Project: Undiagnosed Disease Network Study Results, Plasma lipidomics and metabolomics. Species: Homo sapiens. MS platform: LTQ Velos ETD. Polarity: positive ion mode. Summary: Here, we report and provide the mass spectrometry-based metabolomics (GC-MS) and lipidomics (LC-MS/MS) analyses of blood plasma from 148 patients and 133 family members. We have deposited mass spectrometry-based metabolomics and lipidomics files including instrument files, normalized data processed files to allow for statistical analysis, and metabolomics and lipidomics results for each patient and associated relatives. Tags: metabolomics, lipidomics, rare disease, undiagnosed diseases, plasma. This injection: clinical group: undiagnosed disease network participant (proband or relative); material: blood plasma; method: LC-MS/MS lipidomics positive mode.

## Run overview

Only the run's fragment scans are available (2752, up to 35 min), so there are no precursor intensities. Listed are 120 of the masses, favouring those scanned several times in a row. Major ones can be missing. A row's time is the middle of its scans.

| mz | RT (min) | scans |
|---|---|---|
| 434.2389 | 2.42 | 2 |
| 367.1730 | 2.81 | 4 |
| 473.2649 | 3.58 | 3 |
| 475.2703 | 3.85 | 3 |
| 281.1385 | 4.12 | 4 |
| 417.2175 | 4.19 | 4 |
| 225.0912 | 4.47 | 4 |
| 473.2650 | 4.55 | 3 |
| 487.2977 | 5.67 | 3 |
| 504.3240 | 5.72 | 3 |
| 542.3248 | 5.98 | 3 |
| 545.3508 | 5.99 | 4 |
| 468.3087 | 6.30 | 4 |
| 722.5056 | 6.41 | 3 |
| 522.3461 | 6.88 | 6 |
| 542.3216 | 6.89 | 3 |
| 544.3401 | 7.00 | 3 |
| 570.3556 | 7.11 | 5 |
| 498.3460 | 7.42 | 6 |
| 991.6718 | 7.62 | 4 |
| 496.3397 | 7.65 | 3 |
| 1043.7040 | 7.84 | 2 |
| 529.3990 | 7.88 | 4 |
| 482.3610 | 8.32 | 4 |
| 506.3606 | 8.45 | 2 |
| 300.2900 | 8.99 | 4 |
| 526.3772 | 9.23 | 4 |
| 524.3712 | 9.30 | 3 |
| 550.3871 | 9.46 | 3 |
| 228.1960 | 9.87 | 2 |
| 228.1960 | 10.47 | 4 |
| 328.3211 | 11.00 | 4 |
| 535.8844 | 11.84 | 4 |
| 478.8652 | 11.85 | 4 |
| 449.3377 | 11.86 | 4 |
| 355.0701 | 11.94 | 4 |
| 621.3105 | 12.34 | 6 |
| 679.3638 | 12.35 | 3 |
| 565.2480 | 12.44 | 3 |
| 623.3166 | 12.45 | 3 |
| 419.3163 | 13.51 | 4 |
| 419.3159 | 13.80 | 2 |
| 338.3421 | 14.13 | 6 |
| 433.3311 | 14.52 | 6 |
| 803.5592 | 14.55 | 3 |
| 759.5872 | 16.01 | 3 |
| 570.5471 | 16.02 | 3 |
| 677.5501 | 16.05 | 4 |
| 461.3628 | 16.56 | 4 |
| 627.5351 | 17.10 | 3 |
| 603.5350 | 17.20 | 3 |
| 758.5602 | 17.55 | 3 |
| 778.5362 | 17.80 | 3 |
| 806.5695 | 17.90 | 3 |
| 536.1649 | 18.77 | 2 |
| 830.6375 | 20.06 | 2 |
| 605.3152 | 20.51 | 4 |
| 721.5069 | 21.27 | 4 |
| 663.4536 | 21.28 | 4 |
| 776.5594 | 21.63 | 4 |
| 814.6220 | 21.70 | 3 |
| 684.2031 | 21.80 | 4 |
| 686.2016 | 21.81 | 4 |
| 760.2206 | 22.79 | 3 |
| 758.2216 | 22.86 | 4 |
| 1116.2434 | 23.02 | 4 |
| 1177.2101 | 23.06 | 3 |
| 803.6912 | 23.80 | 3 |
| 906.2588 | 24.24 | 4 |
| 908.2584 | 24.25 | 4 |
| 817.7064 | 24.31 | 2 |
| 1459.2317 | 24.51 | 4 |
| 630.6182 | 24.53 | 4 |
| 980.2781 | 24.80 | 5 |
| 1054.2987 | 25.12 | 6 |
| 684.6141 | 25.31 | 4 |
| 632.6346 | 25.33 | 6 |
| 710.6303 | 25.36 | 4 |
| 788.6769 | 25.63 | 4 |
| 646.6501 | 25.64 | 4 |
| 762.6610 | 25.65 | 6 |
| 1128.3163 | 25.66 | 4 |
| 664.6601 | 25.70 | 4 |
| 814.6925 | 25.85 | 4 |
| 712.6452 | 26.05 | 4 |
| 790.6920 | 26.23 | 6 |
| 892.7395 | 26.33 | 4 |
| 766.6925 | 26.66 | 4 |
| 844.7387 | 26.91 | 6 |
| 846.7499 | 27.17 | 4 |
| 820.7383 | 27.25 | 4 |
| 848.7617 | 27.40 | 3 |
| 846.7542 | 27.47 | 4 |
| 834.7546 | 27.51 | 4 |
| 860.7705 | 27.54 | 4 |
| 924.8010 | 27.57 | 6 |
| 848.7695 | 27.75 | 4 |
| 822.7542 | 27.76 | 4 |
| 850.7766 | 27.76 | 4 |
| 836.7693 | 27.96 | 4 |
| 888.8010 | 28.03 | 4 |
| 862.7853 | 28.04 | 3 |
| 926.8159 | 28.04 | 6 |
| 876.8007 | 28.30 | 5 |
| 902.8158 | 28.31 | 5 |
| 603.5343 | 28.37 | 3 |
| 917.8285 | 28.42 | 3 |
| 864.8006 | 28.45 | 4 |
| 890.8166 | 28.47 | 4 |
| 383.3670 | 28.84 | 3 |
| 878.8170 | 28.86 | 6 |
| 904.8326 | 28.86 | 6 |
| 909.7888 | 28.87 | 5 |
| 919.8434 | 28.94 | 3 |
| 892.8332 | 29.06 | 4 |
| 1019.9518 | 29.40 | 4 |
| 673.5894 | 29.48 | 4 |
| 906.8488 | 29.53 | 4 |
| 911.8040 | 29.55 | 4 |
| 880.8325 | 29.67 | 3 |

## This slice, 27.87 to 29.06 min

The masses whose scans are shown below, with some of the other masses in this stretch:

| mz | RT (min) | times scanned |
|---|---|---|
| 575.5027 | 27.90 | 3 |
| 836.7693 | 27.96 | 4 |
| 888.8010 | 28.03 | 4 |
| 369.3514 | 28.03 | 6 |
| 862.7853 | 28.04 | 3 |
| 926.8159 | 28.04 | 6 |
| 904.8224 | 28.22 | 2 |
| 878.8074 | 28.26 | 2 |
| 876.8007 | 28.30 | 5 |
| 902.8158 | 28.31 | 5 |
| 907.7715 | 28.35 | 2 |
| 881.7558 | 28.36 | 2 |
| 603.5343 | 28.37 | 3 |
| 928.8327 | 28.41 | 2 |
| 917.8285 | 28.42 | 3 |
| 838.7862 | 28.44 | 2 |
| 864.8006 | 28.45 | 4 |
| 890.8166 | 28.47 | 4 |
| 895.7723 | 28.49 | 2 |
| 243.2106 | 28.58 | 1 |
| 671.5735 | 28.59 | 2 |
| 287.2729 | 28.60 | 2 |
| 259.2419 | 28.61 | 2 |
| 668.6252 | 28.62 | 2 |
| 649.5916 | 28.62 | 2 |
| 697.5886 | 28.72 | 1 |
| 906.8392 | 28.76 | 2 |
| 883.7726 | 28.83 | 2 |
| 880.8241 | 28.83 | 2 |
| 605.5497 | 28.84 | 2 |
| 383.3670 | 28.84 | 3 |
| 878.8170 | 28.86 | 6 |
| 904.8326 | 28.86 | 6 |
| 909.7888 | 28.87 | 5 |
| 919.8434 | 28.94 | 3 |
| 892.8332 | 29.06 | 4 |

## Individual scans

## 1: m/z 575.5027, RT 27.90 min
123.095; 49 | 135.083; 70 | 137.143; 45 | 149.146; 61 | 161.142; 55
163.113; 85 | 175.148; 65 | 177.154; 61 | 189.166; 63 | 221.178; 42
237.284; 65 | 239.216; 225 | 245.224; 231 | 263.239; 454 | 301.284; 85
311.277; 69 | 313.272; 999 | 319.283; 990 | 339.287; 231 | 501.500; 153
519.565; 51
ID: Tentative composition C37H67O4+.

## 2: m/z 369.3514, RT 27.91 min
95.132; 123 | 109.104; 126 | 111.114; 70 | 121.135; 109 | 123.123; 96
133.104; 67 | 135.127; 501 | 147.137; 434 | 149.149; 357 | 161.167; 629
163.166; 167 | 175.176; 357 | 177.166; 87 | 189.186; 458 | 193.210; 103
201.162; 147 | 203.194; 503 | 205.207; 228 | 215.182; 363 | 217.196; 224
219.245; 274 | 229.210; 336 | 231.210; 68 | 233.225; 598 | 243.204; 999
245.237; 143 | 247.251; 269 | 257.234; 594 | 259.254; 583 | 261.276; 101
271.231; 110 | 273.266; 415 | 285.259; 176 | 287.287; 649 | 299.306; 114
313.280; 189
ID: Tentative composition C27H45+. A better scan would help confirm this. Much of the strong signal is not assigned to this ion.

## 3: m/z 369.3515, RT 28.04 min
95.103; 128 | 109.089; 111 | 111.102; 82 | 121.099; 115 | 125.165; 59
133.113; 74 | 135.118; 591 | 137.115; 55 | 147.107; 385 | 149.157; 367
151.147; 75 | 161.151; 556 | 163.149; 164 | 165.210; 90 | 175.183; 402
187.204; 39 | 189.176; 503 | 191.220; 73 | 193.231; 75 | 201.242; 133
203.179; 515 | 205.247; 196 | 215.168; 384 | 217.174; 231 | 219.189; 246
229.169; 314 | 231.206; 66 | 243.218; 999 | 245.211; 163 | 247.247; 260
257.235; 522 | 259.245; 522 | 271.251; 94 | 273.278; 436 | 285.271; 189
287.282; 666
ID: Tentative composition C27H45+. A better scan would help confirm this. Much of the strong signal is not assigned to this ion.

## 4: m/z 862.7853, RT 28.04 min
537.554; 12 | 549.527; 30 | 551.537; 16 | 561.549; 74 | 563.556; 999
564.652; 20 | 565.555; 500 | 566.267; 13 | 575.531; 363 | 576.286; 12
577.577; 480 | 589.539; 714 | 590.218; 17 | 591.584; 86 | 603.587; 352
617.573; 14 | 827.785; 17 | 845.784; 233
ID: Tentative composition C54H104NO6+.
Annotated peaks:
- 565.555 = C37H73O3+
- 589.539 = C35H73O6+
- 845.784 = C54H103NO5+•

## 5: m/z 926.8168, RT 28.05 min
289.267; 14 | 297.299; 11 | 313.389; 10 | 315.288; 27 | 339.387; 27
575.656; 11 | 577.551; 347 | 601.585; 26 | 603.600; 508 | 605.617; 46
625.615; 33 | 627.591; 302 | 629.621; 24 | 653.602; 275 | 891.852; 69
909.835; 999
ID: Tentative composition C59H108NO6+. A better scan would help confirm this.

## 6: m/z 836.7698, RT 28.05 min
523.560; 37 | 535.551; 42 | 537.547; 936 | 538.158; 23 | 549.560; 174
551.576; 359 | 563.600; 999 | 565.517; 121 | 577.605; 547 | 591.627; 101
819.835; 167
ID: Tentative composition C52H102NO6+.
Annotated peaks:
- 549.560 = C37H73O2+
- 551.576 = C37H75O2+
- 565.517 = C36H69O4+

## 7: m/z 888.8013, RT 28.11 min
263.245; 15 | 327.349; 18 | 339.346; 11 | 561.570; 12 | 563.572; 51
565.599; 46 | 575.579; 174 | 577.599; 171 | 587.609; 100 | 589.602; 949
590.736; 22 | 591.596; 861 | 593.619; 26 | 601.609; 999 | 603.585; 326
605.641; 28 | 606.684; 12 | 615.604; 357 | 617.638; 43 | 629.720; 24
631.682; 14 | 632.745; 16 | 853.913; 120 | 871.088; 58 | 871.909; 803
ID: Tentative composition C56H106NO6+.

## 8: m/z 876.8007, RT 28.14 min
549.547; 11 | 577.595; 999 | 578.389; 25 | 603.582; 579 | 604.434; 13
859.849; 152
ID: Tentative composition C55H106NO6+.
Annotated peaks:
- 577.595 = C39H77O2+

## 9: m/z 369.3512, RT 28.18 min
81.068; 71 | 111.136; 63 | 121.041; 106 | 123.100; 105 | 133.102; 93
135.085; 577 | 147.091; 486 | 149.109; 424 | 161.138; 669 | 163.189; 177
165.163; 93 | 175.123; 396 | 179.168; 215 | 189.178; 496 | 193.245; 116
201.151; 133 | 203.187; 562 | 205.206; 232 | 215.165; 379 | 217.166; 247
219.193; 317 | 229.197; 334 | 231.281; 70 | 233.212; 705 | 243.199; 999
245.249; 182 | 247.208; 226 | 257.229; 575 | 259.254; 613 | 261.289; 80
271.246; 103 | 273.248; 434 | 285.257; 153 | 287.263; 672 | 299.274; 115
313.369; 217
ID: The ion is C27H45+. A better scan would help confirm this. Much of the strong signal is not assigned to this ion.

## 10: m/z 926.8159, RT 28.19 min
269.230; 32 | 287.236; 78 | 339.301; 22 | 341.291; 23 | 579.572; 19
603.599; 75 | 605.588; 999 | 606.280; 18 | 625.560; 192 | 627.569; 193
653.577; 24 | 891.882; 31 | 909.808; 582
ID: Likely formula C59H104O6 ([M+NH4]+, ion C59H108NO6+). Likely class: Glycerolipids. A better scan would help confirm this.
Annotated peaks:
- 287.236 = C20H31O+
- 605.588 = C40H77O3+
- 627.569 = C42H75O3+

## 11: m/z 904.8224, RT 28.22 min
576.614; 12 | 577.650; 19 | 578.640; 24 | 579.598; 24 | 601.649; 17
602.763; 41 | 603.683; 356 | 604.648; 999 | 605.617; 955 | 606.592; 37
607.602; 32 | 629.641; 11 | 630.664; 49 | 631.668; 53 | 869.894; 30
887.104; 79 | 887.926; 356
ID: Tentative composition C57H108NO6+. The selected precursor is its M+2 isotope peak.

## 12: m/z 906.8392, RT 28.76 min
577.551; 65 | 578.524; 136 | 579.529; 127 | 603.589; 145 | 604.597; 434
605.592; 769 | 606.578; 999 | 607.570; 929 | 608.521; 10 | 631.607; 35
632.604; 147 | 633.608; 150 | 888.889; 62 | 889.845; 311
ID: Tentative composition C57H110NO6+. The selected precursor is its M+2 isotope peak.

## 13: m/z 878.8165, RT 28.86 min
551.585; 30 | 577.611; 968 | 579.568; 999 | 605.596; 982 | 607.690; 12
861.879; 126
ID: Tentative composition C55H108NO6+. A better scan would help confirm this.

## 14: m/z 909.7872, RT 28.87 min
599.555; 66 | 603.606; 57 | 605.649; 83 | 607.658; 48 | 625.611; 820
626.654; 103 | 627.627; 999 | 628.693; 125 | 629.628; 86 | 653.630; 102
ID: Likely formula C57H106O6 ([M+Na]+, ion C57H106NaO6+). Likely class: Glycerolipids. A better scan would help confirm this.
Annotated peaks:
- 625.611 = C40H81O4+
- 627.627 = C40H83O4+

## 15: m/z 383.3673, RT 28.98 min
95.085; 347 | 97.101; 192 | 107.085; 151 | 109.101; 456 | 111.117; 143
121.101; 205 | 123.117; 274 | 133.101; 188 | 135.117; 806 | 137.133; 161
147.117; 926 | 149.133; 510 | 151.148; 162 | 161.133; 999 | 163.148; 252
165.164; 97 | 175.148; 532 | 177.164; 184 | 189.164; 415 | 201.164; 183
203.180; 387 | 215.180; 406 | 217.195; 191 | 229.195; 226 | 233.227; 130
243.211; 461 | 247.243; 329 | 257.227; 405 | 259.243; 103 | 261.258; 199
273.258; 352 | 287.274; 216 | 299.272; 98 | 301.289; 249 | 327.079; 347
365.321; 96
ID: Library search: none. Formula candidates: C28H47+ 0.86. Assuming C28H47+: assigned ions: 301.289 C22H37+, 287.274 C21H35+, 273.258 C20H33+, 261.258 C19H33+, 259.243 C19H31+, 257.227 C19H29+, 247.243 C18H31+, 243.211 C18H27+, 233.227 C17H29+, 229.195 C17H25+, 217.195 C16H25+, 215.180 C16H23+, 203.180 C15H23+, 201.164 C15H21+, 189.164 C14H21+, 177.164 C13H21+, 175.148 C13H19+, 165.164 C12H21+, 163.148 C12H19+, 161.133 C12H17+, 151.148 C11H19+, 149.133 C11H17+, 147.117 C11H15+, 137.133 C10H17+, 135.117 C10H15+, 133.101 C10H13+, 123.117 C9H15+, 121.101 C9H13+, 111.117 C8H15+, 109.101 C8H13+, 107.085 C8H11+, 97.101 C7H13+, 95.085 C7H11+.

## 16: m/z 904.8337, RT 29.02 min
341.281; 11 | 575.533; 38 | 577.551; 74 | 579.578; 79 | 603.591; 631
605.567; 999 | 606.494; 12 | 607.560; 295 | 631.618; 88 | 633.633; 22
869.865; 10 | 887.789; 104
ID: Appears at about the same time as scan 14, and the two masses fit one molecule, C57H106O6, as [M+Na]+ there and [M+NH4]+ here. So this ion is probably C57H110NO6+.

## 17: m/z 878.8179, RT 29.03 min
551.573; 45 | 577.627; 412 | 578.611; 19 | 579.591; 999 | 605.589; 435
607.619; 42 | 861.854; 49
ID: Tentative composition C55H108NO6+.

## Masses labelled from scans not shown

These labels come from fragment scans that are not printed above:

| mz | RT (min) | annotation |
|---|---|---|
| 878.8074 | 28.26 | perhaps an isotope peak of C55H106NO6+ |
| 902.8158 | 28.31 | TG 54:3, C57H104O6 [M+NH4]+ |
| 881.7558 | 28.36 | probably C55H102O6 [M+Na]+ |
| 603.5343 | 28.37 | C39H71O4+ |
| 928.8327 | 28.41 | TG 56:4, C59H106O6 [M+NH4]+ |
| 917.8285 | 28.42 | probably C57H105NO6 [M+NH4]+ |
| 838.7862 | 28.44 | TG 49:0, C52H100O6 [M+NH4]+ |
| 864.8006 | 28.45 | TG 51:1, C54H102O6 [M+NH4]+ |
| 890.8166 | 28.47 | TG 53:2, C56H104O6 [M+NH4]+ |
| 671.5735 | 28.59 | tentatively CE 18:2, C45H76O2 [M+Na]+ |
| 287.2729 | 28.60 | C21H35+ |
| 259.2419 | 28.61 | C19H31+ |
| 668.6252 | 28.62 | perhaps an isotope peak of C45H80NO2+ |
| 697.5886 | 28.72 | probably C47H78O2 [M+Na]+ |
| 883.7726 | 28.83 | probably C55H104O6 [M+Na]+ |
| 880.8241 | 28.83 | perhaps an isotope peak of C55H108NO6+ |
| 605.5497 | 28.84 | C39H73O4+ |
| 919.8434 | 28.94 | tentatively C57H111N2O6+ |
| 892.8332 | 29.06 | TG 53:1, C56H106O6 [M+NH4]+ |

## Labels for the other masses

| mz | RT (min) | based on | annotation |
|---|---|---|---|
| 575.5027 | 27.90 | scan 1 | tentatively C37H67O4+ |
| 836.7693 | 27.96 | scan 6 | tentatively C52H102NO6+ |
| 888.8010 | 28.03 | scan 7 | tentatively C56H106NO6+ |
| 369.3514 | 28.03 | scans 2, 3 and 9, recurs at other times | tentatively C27H45+ (the spectrum may be mixed) (perhaps background, or a peak's tail) |
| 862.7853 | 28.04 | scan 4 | tentatively C54H104NO6+ |
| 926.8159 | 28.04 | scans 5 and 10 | probably C59H104O6 [M+NH4]+ |
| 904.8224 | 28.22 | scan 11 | perhaps an isotope peak of C57H108NO6+ |
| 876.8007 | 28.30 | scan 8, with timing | probably [M+NH4]+ of the molecule that gives 881.7558 (C55H102O6) |
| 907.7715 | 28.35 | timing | probably [M+Na]+ of the molecule that gives 902.8158 (TG 54:3) |
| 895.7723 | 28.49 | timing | probably [M+Na]+ of the molecule that gives 890.8166 (TG 53:2) |
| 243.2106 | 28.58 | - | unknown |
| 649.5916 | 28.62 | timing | probably [M+H]+ of the molecule that gives 671.5735 (tentatively CE 18:2) |
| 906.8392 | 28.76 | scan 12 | perhaps an isotope peak of C57H110NO6+ |
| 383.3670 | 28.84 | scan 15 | unknown |
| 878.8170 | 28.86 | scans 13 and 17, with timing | probably [M+NH4]+ of the molecule that gives 883.7726 (C55H104O6) |
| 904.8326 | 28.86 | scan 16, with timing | probably [M+NH4]+ of the molecule that gives 909.7888 (C57H106O6) |
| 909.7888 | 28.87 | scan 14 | probably C57H106O6 [M+Na]+ |

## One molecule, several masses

- At 28.31 min, 2 masses probably come from one molecule, TG 54:3 (C57H104O6): 902.8158 [M+NH4]+ and 907.7715 [M+Na]+.
- At 28.36 min, 2 masses probably come from one molecule, C55H102O6: 881.7558 [M+Na]+ and 876.8007 [M+NH4]+.
- At 28.47 min, 2 masses probably come from one molecule, TG 53:2 (C56H104O6): 890.8166 [M+NH4]+ and 895.7723 [M+Na]+.
- At 28.59 min, 2 masses probably come from one molecule, tentatively CE 18:2 (C45H76O2): 671.5735 [M+Na]+ and 649.5916 [M+H]+.
- At 28.83 min, 2 masses probably come from one molecule, C55H104O6: 883.7726 [M+Na]+ and 878.8170 [M+NH4]+.
- At 28.87 min, 2 masses probably come from one molecule, C57H106O6: 909.7888 [M+Na]+ and 904.8326 [M+NH4]+.